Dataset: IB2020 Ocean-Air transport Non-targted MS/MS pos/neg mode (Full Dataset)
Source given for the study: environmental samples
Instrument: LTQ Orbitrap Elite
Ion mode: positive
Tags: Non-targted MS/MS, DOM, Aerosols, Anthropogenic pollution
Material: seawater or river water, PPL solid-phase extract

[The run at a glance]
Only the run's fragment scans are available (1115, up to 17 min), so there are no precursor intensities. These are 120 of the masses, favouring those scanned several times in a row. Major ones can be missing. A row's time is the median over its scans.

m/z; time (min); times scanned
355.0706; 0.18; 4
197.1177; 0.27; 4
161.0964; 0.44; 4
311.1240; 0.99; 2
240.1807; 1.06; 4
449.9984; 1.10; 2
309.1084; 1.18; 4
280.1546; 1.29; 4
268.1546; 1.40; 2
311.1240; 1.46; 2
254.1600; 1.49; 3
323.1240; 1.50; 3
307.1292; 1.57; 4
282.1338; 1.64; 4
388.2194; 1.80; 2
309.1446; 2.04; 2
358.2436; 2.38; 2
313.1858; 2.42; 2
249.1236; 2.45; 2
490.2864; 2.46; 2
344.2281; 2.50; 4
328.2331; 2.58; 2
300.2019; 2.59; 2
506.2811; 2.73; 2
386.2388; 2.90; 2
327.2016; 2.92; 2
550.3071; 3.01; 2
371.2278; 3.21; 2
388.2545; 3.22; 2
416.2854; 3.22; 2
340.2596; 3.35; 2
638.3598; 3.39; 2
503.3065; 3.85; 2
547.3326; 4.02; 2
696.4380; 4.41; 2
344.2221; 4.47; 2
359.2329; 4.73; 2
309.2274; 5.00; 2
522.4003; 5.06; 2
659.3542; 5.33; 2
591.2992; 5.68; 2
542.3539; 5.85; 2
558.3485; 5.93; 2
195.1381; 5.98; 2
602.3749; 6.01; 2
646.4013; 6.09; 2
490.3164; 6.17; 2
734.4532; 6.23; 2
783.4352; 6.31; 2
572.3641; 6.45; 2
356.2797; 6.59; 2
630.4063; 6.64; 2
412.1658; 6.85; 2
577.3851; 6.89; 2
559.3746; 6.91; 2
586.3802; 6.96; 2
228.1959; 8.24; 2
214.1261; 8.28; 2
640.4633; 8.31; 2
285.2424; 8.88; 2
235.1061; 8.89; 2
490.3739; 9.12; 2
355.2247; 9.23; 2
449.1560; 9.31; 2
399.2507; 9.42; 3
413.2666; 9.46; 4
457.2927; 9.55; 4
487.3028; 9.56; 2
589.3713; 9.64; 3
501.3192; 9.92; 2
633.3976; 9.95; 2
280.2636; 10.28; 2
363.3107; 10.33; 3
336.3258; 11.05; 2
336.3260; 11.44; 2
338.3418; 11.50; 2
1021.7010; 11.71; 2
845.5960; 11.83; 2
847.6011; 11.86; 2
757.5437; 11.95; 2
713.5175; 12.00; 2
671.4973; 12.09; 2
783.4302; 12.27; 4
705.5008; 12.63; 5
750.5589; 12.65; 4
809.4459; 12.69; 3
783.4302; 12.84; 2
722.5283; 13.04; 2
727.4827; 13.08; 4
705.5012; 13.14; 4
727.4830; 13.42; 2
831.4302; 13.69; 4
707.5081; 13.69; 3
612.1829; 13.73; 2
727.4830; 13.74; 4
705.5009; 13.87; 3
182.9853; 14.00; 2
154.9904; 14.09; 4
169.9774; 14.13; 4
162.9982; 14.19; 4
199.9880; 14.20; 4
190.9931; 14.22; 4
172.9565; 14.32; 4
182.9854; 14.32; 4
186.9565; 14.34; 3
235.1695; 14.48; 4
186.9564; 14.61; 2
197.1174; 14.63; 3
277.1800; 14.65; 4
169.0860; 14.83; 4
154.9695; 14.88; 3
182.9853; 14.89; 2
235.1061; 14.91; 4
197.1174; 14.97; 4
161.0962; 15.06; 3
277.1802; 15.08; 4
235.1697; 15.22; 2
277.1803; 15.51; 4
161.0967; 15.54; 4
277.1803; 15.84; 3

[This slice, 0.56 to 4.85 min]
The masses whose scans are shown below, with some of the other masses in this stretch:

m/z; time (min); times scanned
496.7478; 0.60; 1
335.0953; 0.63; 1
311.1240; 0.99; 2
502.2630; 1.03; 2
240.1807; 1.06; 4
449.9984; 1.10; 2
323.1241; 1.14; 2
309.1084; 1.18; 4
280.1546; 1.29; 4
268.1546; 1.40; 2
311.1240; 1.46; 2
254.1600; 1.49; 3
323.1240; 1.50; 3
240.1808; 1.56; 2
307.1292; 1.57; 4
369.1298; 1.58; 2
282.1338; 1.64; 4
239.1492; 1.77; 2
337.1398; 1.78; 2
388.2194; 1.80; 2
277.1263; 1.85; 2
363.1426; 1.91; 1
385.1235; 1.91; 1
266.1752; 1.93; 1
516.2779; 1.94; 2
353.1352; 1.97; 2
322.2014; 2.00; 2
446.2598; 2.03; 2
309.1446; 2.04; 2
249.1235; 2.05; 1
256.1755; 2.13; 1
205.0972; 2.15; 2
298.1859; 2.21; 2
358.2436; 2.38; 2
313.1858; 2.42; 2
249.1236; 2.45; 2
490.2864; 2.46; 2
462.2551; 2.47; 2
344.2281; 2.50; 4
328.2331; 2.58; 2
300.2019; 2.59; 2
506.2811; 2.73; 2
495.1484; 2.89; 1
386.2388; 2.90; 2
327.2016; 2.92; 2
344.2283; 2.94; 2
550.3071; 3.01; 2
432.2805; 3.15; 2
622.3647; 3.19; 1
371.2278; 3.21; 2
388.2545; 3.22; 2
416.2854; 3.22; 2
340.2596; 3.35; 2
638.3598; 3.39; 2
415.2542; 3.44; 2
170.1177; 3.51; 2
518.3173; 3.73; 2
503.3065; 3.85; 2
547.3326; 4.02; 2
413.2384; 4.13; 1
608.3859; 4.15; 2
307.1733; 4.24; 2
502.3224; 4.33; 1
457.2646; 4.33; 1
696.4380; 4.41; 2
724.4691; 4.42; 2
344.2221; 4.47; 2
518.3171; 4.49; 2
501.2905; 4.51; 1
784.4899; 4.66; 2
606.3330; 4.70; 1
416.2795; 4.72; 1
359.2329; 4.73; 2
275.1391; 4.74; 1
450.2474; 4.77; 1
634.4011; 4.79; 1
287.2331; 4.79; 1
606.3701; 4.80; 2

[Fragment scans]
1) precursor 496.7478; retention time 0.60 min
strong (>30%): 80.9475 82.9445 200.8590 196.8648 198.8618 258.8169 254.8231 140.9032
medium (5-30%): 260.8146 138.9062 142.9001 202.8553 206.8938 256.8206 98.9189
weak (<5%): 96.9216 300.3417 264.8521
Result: Reads as inorganic or metal-containing ion.

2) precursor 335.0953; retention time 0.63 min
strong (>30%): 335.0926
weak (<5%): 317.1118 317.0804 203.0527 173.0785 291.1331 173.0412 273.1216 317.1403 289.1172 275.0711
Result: Losses from the precursor: C5H8O4 to 203.0527, C6H10O5 to 173.0412.

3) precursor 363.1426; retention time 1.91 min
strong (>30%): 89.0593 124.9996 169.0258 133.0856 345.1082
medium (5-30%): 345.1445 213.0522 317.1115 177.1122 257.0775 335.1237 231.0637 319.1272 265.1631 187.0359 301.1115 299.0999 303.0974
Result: Tentatively hexaethylene glycol monophosphate, O=P(O)(O)OCCOCCOCCOCCOCCOCCO (C12H27O10P, [M+H]+).
Peak formulas, by exact mass:
89.0593 C4H9O2+
124.9996 C2H6O4P+
133.0856 C6H13O3+
169.0258 C4H10O5P+
177.1122 C8H17O4+
187.0359 C4H12O6P+
213.0522 C6H14O6P+
257.0775 C8H18O7P+
265.1631 C12H25O6+
Candidates for C12H27O10P [M+H]+, with the chance of each:
hexaethylene glycol monophosphate, O=P(O)(O)OCCOCCOCCOCCOCCOCCO (0.62)
bis[2-[2-(2-hydroxyethoxy)ethoxy]ethyl] hydrogen phosphate, O=P(O)(OCCOCCOCCO)OCCOCCOCCO (0.11)
none of these (0.27)

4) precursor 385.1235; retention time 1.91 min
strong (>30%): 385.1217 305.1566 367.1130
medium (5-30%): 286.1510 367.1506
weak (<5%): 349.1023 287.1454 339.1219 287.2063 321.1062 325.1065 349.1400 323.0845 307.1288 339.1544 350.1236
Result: Appears at about the same time as scan 3, and the two masses fit one molecule, C12H27O10P, as [M+H]+ there and [M+Na]+ here. Tentatively hexaethylene glycol monophosphate, O=P(O)(O)OCCOCCOCCOCCOCCOCCO (C12H27O10P, [M+Na]+).
Peak formulas, by exact mass:
287.1454 C12H24NaO6+
305.1566 C12H26NaO7+
367.1130 C12H25NaO9P+
385.1217 C12H27NaO10P+ (precursor)
Candidates for C12H27O10P [M+Na]+, with the chance of each:
hexaethylene glycol monophosphate, O=P(O)(O)OCCOCCOCCOCCOCCOCCO (0.60)
none of these (0.40)

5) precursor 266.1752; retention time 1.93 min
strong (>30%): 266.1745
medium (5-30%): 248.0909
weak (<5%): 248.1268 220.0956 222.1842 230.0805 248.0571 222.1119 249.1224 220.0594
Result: Best ion formula, uncertain: C15H24NO3+. This scan alone may not settle the call.

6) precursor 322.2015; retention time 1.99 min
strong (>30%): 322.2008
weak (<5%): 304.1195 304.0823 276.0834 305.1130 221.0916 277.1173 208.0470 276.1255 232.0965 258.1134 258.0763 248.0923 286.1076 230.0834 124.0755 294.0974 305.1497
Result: Best ion formula, uncertain: C18H28NO4+. This scan alone may not settle the call.

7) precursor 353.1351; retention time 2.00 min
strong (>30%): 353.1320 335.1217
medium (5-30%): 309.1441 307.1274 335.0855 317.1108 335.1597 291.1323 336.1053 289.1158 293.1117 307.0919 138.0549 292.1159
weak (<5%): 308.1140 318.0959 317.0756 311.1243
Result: Best ion formula, uncertain: C16H21N2O7+. The call may need more than this one scan.

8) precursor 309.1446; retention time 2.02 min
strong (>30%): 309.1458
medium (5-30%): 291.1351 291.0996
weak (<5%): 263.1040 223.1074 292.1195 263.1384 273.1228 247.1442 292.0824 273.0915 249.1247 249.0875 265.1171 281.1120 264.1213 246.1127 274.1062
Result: Losses from the precursor: 2 H2O to 273.1228, CH2O2 to 263.1384.

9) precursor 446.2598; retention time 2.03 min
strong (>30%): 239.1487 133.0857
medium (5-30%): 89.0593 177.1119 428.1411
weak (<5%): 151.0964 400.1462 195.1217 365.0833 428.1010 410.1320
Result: By mass alone: 133.0857 C6H13O3+, 89.0593 C4H9O2+. Possible markers: 133.0857 (polyethylene glycol unit), 89.0593 (polyethylene glycol unit). Tentative formulas, best first: C18H40NO11+ 0.44.

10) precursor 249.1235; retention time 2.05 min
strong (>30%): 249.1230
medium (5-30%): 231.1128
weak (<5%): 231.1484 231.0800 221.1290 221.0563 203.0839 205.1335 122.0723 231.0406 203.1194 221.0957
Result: Ion C13H17N2O3+, likely [M+H]+ of C13H16N2O3; structure open.
Peak formulas, by exact mass:
122.0723 C8H10O+•
205.1335 C12H17N2O+
231.1128 C13H15N2O2+
249.1230 C13H17N2O3+ (precursor)

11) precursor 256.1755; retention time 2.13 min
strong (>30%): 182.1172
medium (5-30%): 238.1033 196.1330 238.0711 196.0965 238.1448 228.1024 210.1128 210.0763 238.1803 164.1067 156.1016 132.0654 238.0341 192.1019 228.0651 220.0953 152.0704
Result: Ion formula C10H26NO6+; adduct and structure open. Another ion of the same compound would help confirm this.

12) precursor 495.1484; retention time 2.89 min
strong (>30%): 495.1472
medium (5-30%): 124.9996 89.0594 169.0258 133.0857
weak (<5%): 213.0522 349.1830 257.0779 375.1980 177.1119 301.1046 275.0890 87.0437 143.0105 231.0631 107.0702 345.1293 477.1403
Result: By mass alone: 133.0857 C6H13O3+, 89.0594 C4H9O2+, 87.0437 C4H7O2+. Possible markers: 133.0857 (polyethylene glycol unit), 89.0594 (polyethylene glycol unit). Tentative formulas, best first: C22H24N4NaO8+ 0.12.

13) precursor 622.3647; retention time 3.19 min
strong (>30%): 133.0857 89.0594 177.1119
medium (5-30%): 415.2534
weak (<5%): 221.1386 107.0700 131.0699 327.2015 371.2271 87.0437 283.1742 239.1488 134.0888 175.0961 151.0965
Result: Ion C26H56NO15+, likely [M+NH4]+ of C26H52O15; structure open.
Peak formulas, by exact mass:
89.0594 C4H9O2+
107.0700 C4H11O3+
133.0857 C6H13O3+
177.1119 C8H17O4+
221.1386 C10H21O5+
415.2534 C18H39O10+
Candidates for C26H52O15 [M+NH4]+, with the chance of each:
CC1OC(OCCOCCOCCOCCOCCOCCOCCOCCOCCOCCO)C(O)C(O)C1O (in silico) (0.10)
OCCOCCOCCOCCOCCOCCOCCOCCOCCOCCOC1CC(O)C(O)C(CO)O1 (in silico) (0.03)
none of these (0.87)

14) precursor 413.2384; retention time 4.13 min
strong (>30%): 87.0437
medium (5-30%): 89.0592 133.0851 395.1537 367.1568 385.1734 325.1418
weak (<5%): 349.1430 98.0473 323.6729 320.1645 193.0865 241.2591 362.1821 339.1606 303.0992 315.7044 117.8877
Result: Best ion formula, uncertain: C18H37O10+. Another ion of the same compound would help confirm this.
Peak formulas, by exact mass:
87.0437 C4H7O2+
89.0592 C4H9O2+
133.0851 C6H13O3+

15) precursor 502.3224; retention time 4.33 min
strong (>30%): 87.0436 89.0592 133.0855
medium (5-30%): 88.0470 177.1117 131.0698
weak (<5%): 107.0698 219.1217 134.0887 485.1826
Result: Ion C22H48NO11+, likely [M+NH4]+ of C22H44O11; structure open.
Peak formulas, by exact mass:
87.0436 C4H7O2+
89.0592 C4H9O2+
131.0698 C6H11O3+
133.0855 C6H13O3+
177.1117 C8H17O4+
Candidates, with the chance of each:
CCOCCOCCOCCOCCOCCOCCOCCOCCOCCOC(C)=O as [M+NH4]+ (0.42)
NCCOCCOCCOCCOCCOCCOCCOCCOCCOCCOCCO as [M+H]+ (0.20)
CC(C)(C)OC(=O)COCCOCCOCCOCCOCCOCCOCCOCCO as [M+NH4]+ (0.04)
C=COCCOCCOCCOCCOCCOCCOCCOCCOCCOCCO as [M+NH4]+ (0.04)
none of these (0.30)

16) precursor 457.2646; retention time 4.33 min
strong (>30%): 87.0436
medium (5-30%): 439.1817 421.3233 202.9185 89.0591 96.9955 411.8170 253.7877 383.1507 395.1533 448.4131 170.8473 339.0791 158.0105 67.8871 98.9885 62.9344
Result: Ion C20H41O11+, likely [M+H]+ of C20H40O11; structure open. This scan alone may not settle the call.
Peak formulas, by exact mass:
87.0436 C4H7O2+
89.0591 C4H9O2+
Candidates for C20H40O11 [M+H]+, with the chance of each:
CC(=O)OCCOCCOCCOCCOCCOCCOCCOCCOCCO (in silico) (0.16)
none of these (0.84)

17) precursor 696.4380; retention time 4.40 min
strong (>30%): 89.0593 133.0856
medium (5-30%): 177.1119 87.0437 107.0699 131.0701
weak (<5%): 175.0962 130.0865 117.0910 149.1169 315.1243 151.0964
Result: [M+NH4]+ of C30H62O16, probably HO-PEG15-OH, OCCOCCOCCOCCOCCOCCOCCOCCOCCOCCOCCOCCOCCOCCOCCO.
Peak formulas, by exact mass:
87.0437 C4H7O2+
89.0593 C4H9O2+ from *CCOCCO
107.0699 C4H11O3+ from *OCCOCCO
131.0701 C6H11O3+
133.0856 C6H13O3+ from *CCOCCOCCO
175.0962 C8H15O4+
177.1119 C8H17O4+ from *CCOCCOCCOCCO
Candidates for C30H62O16 [M+NH4]+, with the chance of each:
HO-PEG15-OH, OCCOCCOCCOCCOCCOCCOCCOCCOCCOCCOCCOCCOCCOCCOCCO (0.89)
none of these (0.11)

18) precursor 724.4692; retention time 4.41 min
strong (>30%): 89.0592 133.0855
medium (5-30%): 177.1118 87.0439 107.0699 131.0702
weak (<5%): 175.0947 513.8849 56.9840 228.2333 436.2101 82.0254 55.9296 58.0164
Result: Best ion formula, uncertain: C32H70NO16+.
Peak formulas, by exact mass:
87.0439 C4H7O2+
89.0592 C4H9O2+
107.0699 C4H11O3+
131.0702 C6H11O3+
133.0855 C6H13O3+
177.1118 C8H17O4+
Candidates for C32H66O16 [M+NH4]+, with the chance of each:
OCCOCCOCCOCCOCCOCCOCCOCCCCOCCOCCOCCOCCOCCOCCOCCO (in silico) (0.11)
CCOCCOCCOCCOCCOCCOCCOCCOCCOCCOCCOCCOCCOCCOCCOCCO (0.04)
none of these (0.85)

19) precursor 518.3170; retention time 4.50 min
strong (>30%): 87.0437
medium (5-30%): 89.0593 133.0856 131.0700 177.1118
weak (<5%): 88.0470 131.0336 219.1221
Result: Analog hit: undecaethylene glycol | OCCOCCOCCOCCOCCOCCOCCOCCOCCOCCOCCO | [M+NH4]+ | delta -2.0157 | -H2. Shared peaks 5, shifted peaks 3. Likely C22H44O12, observed as [M+NH4]+. Likely change: two fewer hydrogens (one more ring or double bond). The scaffold is a hypothesis.
Peak formulas, by exact mass:
87.0437 C4H7O2+
89.0593 C4H9O2+
131.0700 C6H11O3+
133.0856 C6H13O3+
177.1118 C8H17O4+
219.1221 C10H19O5+

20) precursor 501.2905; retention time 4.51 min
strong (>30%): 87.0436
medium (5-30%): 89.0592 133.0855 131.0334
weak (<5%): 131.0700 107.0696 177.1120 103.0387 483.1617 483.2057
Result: Comes out with scan 19, and the two masses fit one molecule, C22H44O12, as [M+NH4]+ there and [M+H]+ here. That would make the ion C22H45O12+.
Peak formulas, by exact mass:
87.0436 C4H7O2+
89.0592 C4H9O2+
131.0334 C5H7O4+
131.0700 C6H11O3+
133.0855 C6H13O3+

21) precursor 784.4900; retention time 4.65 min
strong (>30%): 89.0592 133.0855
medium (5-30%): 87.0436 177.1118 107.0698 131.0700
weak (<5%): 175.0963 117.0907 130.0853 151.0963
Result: [M+NH4]+ of C34H70O18, probably HO-PEG17-OH, OCCOCCOCCOCCOCCOCCOCCOCCOCCOCCOCCOCCOCCOCCOCCOCCOCCO.
Peak formulas, by exact mass:
87.0436 C4H7O2+
89.0592 C4H9O2+ from *CCOCCO
107.0698 C4H11O3+ from *OCCOCCO
131.0700 C6H11O3+
133.0855 C6H13O3+ from *CCOCCOCCO
177.1118 C8H17O4+ from *CCOCCOCCOCCO
Candidates for C34H70O18 [M+NH4]+, with the chance of each:
HO-PEG17-OH, OCCOCCOCCOCCOCCOCCOCCOCCOCCOCCOCCOCCOCCOCCOCCOCCOCCO (0.87)
none of these (0.13)

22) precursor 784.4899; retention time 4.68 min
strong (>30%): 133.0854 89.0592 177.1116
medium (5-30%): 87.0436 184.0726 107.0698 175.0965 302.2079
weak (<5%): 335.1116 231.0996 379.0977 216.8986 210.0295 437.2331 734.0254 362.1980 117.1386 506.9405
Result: [M+NH4]+ of C34H70O18, probably HO-PEG17-OH, OCCOCCOCCOCCOCCOCCOCCOCCOCCOCCOCCOCCOCCOCCOCCOCCOCCO.
Peak formulas, by exact mass:
87.0436 C4H7O2+
89.0592 C4H9O2+ from *CCOCCO
107.0698 C4H11O3+ from *OCCOCCO
133.0854 C6H13O3+ from *CCOCCOCCO
175.0965 C8H15O4+
177.1116 C8H17O4+ from *CCOCCOCCOCCO
335.1116 C17H19O7+
Candidates for C34H70O18 [M+NH4]+, with the chance of each:
HO-PEG17-OH, OCCOCCOCCOCCOCCOCCOCCOCCOCCOCCOCCOCCOCCOCCOCCOCCOCCO (0.84)
none of these (0.16)

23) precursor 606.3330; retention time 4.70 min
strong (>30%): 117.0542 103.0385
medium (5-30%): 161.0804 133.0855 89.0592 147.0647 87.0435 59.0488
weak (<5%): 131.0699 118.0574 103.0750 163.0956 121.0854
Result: [M+NH4]+ of C25H48O15, probably COC(=O)COCCOCCOCCOCCOCCOCCOCCOCCOCCOCCOCC(=O)O.
Peak formulas, by exact mass:
59.0488 C3H7O+
87.0435 C4H7O2+
89.0592 C4H9O2+
103.0385 C4H7O3+
117.0542 C5H9O3+ from *CCOCC(=O)OC
133.0855 C6H13O3+
147.0647 C6H11O4+
161.0804 C7H13O4+ from *CCOCCOCC(=O)OC
Candidates for C25H48O15 [M+NH4]+, with the chance of each:
COC(=O)COCCOCCOCCOCCOCCOCCOCCOCCOCCOCCOCC(=O)O (0.71)
none of these (0.29)

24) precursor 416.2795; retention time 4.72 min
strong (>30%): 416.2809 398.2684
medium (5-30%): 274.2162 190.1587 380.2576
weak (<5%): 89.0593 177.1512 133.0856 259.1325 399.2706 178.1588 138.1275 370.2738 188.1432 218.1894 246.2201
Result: Ion C25H38NO4+, likely [M+H]+ of C25H37NO4; structure open.
Peak formulas, by exact mass:
190.1587 C13H20N+
259.1325 C16H19O3+
274.2162 C18H28NO+
380.2576 C25H34NO2+
398.2684 C25H36NO3+
416.2809 C25H38NO4+ (precursor)
Candidates for C25H37NO4 [M+H]+, with the chance of each:
Cytochrysin B, CC1=CC2C=C(C)C(C)C3C(CC(C)C)NC(=O)C23OC(=O)C=CC(O)CC(C)C1 (0.07)
Phomacin C, CC1=CC2C=C(C)C(C)C3C(CC(C)C)NC(=O)C23C(=O)C=CC(O)CC(CO)C1 (0.05)
none of these (0.88)

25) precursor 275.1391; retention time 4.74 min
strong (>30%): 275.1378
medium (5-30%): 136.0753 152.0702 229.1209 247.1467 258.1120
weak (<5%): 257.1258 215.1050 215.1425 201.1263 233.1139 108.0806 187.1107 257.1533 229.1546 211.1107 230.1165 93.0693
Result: Best ion formula, uncertain: C15H19N2O3+.
Peak formulas, by exact mass:
93.0693 C7H9+
108.0806 C7H10N+
136.0753 C8H10NO+
152.0702 C8H10NO2+
187.1107 C13H15O+
201.1263 C14H17O+
230.1165 C14H16NO2+
258.1120 C15H16NO3+
275.1378 C15H19N2O3+ (precursor)

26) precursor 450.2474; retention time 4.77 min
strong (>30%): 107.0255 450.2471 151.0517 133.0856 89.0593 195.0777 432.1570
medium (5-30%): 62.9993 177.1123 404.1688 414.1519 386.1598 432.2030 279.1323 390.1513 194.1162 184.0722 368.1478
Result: Tentatively OCCOCCOCCOCCOCCOCCOCCOCCOCCCl (C18H37ClO9, [M+NH4]+).
Peak formulas, by exact mass:
62.9993 C2H4Cl+
89.0593 C4H9O2+
107.0255 C4H8ClO+
133.0856 C6H13O3+
151.0517 C6H12ClO2+
177.1123 C8H17O4+
194.1162 C11H16NO2+
195.0777 C8H16ClO3+
450.2471 C18H41ClNO9+ (precursor)
Candidates for C18H37ClO9 [M+NH4]+, with the chance of each:
OCCOCCOCCOCCOCCOCCOCCOCCOCCCl (0.62)
none of these (0.38)

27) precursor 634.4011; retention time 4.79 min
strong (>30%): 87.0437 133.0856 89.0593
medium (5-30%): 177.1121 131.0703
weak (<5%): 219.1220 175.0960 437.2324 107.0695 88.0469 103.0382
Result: Ion C28H60NO14+, likely [M+NH4]+ of C28H56O14; structure open.
Peak formulas, by exact mass:
87.0437 C4H7O2+
89.0593 C4H9O2+
131.0703 C6H11O3+
133.0856 C6H13O3+
177.1121 C8H17O4+
Candidates for C28H56O14 [M+NH4]+, with the chance of each:
CCOCCOCCOCCOCCOCCOCCOCCOCCOCCOCCOCCOCCOC(C)=O (0.34)
CC(C)(C)OC(=O)COCCOCCOCCOCCOCCOCCOCCOCCOCCOCCOCCO (0.32)
none of these (0.34)

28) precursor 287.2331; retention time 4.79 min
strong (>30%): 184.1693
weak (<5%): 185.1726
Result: Ion C15H31N2O3+, likely [M+H]+ of C15H30N2O3; structure open. Likely class: Carboxylic acids and derivatives.
Peak formulas, by exact mass:
184.1693 C11H22NO+

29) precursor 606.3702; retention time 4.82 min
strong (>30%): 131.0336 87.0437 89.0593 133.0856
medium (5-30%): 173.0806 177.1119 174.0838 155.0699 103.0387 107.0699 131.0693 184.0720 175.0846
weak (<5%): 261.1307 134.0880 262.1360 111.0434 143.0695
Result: Ion C26H56NO14+, likely [M+NH4]+ of C26H52O14; structure open. This scan alone may not settle the call.
Peak formulas, by exact mass:
87.0437 C4H7O2+
89.0593 C4H9O2+
103.0387 C4H7O3+
107.0699 C4H11O3+
131.0336 C5H7O4+
131.0693 C6H11O3+
133.0856 C6H13O3+
155.0699 C8H11O3+
173.0806 C8H13O4+
177.1119 C8H17O4+
Candidates for C26H52O14 [M+NH4]+, with the chance of each:
CC(=O)OCCOCCOCCOCCOCCOCCOCCOCCOCCOCCOCCOCCO (in silico) (0.21)
none of these (0.79)

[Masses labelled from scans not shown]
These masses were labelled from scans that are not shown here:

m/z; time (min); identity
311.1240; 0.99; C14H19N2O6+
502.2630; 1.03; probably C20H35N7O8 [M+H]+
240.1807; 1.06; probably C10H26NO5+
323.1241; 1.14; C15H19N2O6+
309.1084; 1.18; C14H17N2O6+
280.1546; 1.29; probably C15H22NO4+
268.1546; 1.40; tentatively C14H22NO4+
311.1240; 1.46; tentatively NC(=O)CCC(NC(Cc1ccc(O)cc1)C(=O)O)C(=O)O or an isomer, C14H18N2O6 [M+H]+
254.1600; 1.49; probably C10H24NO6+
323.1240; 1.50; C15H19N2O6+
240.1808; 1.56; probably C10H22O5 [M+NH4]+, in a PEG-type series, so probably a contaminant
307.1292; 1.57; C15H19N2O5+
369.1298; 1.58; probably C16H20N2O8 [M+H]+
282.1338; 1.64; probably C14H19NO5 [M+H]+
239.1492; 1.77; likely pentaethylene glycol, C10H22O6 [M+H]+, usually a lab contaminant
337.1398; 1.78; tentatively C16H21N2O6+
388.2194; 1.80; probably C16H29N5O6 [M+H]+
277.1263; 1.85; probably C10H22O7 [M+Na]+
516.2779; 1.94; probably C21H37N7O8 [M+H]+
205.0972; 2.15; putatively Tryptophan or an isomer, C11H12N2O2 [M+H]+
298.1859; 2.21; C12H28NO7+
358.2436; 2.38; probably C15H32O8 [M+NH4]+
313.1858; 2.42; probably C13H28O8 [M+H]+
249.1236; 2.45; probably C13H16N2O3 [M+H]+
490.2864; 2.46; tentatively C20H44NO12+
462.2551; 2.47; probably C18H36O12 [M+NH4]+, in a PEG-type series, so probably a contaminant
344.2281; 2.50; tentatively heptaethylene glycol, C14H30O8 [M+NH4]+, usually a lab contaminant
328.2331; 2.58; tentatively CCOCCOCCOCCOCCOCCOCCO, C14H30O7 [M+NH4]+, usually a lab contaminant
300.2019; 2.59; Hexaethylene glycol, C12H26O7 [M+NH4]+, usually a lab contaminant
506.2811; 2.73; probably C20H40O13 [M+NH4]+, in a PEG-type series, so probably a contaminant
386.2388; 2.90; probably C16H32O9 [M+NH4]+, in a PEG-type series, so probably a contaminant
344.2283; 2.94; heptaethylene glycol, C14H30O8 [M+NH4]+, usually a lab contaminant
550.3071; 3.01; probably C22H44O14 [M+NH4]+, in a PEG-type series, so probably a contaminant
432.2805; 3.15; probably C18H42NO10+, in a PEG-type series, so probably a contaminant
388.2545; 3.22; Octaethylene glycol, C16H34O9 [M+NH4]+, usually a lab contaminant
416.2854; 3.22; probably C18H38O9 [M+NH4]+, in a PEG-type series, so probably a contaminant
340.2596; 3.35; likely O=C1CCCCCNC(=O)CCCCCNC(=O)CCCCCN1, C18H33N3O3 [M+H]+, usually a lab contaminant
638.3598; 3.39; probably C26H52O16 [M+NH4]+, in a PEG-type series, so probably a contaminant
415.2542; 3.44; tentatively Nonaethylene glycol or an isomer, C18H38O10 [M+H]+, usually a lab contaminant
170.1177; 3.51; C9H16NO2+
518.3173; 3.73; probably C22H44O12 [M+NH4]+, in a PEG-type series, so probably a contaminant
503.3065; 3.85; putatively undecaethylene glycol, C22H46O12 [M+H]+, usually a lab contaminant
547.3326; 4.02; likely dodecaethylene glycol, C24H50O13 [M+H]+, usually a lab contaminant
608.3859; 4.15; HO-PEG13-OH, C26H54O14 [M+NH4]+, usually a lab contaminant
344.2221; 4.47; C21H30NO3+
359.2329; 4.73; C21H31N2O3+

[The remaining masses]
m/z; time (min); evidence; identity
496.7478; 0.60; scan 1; probably an inorganic or metal-containing ion
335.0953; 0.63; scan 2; unknown
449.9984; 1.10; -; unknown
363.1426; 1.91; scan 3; tentatively hexaethylene glycol monophosphate, C12H27O10P [M+H]+, usually a lab contaminant
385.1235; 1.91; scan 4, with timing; probably [M+Na]+ of the molecule that gives 363.1426 (tentatively hexaethylene glycol monophosphate), usually a lab contaminant
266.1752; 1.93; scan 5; tentatively C15H24NO3+
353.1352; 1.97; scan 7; tentatively C16H21N2O7+
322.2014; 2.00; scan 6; tentatively C18H28NO4+
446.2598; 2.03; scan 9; unknown
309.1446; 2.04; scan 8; unknown
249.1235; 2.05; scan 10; probably C13H16N2O3 [M+H]+
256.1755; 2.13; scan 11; probably C10H26NO6+, in a PEG-type series, so probably a contaminant
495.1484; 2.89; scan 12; unknown
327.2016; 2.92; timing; probably [M+H]+ of the molecule that gives 344.2283 (heptaethylene glycol), usually a lab contaminant
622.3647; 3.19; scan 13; probably C26H52O15 [M+NH4]+
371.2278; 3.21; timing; probably [M+H]+ of the molecule that gives 388.2545 (Octaethylene glycol), usually a lab contaminant
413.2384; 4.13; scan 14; tentatively C18H37O10+
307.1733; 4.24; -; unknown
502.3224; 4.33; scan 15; probably C22H44O11 [M+NH4]+
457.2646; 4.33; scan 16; probably C20H40O11 [M+H]+
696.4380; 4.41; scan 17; likely HO-PEG15-OH, C30H62O16 [M+NH4]+, usually a lab contaminant
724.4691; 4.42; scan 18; tentatively C32H70NO16+, in a PEG-type series, so probably a contaminant
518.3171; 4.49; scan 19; probably C22H44O12 [M+NH4]+, in a PEG-type series, so probably a contaminant
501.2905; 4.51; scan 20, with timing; probably [M+H]+ of the molecule that gives 518.3171 (C22H44O12), in a PEG-type series, so probably a contaminant
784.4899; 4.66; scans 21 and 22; likely HO-PEG17-OH, C34H70O18 [M+NH4]+, usually a lab contaminant
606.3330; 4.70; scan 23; likely COC(=O)COCCOCCOCCOCCOCCOCCOCCOCCOCCOCCOCC(=O)O, C25H48O15 [M+NH4]+, usually a lab contaminant
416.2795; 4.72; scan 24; probably C25H37NO4 [M+H]+
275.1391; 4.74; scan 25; tentatively C15H19N2O3+
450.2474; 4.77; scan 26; tentatively OCCOCCOCCOCCOCCOCCOCCOCCOCCCl, C18H37ClO9 [M+NH4]+, usually a lab contaminant
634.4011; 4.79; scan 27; probably C28H56O14 [M+NH4]+
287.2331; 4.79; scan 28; probably C15H30N2O3 [M+H]+
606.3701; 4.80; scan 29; probably C26H52O14 [M+NH4]+, in a PEG-type series, so probably a contaminant

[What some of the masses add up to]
- At 1.91 min, 2 masses probably come from one molecule, tentatively hexaethylene glycol monophosphate (C12H27O10P), usually a lab contaminant: 363.1426 [M+H]+ and 385.1235 [M+Na]+.
- At 2.94 min, 2 masses probably come from one molecule, heptaethylene glycol (C14H30O8), usually a lab contaminant: 344.2283 [M+NH4]+ and 327.2016 [M+H]+.
- At 3.22 min, 2 masses probably come from one molecule, Octaethylene glycol (C16H34O9), usually a lab contaminant: 388.2545 [M+NH4]+ and 371.2278 [M+H]+.
- At 4.49 min, 2 masses probably come from one molecule, C22H44O12, in a PEG-type series, so probably a contaminant: 518.3171 [M+NH4]+ and 501.2905 [M+H]+.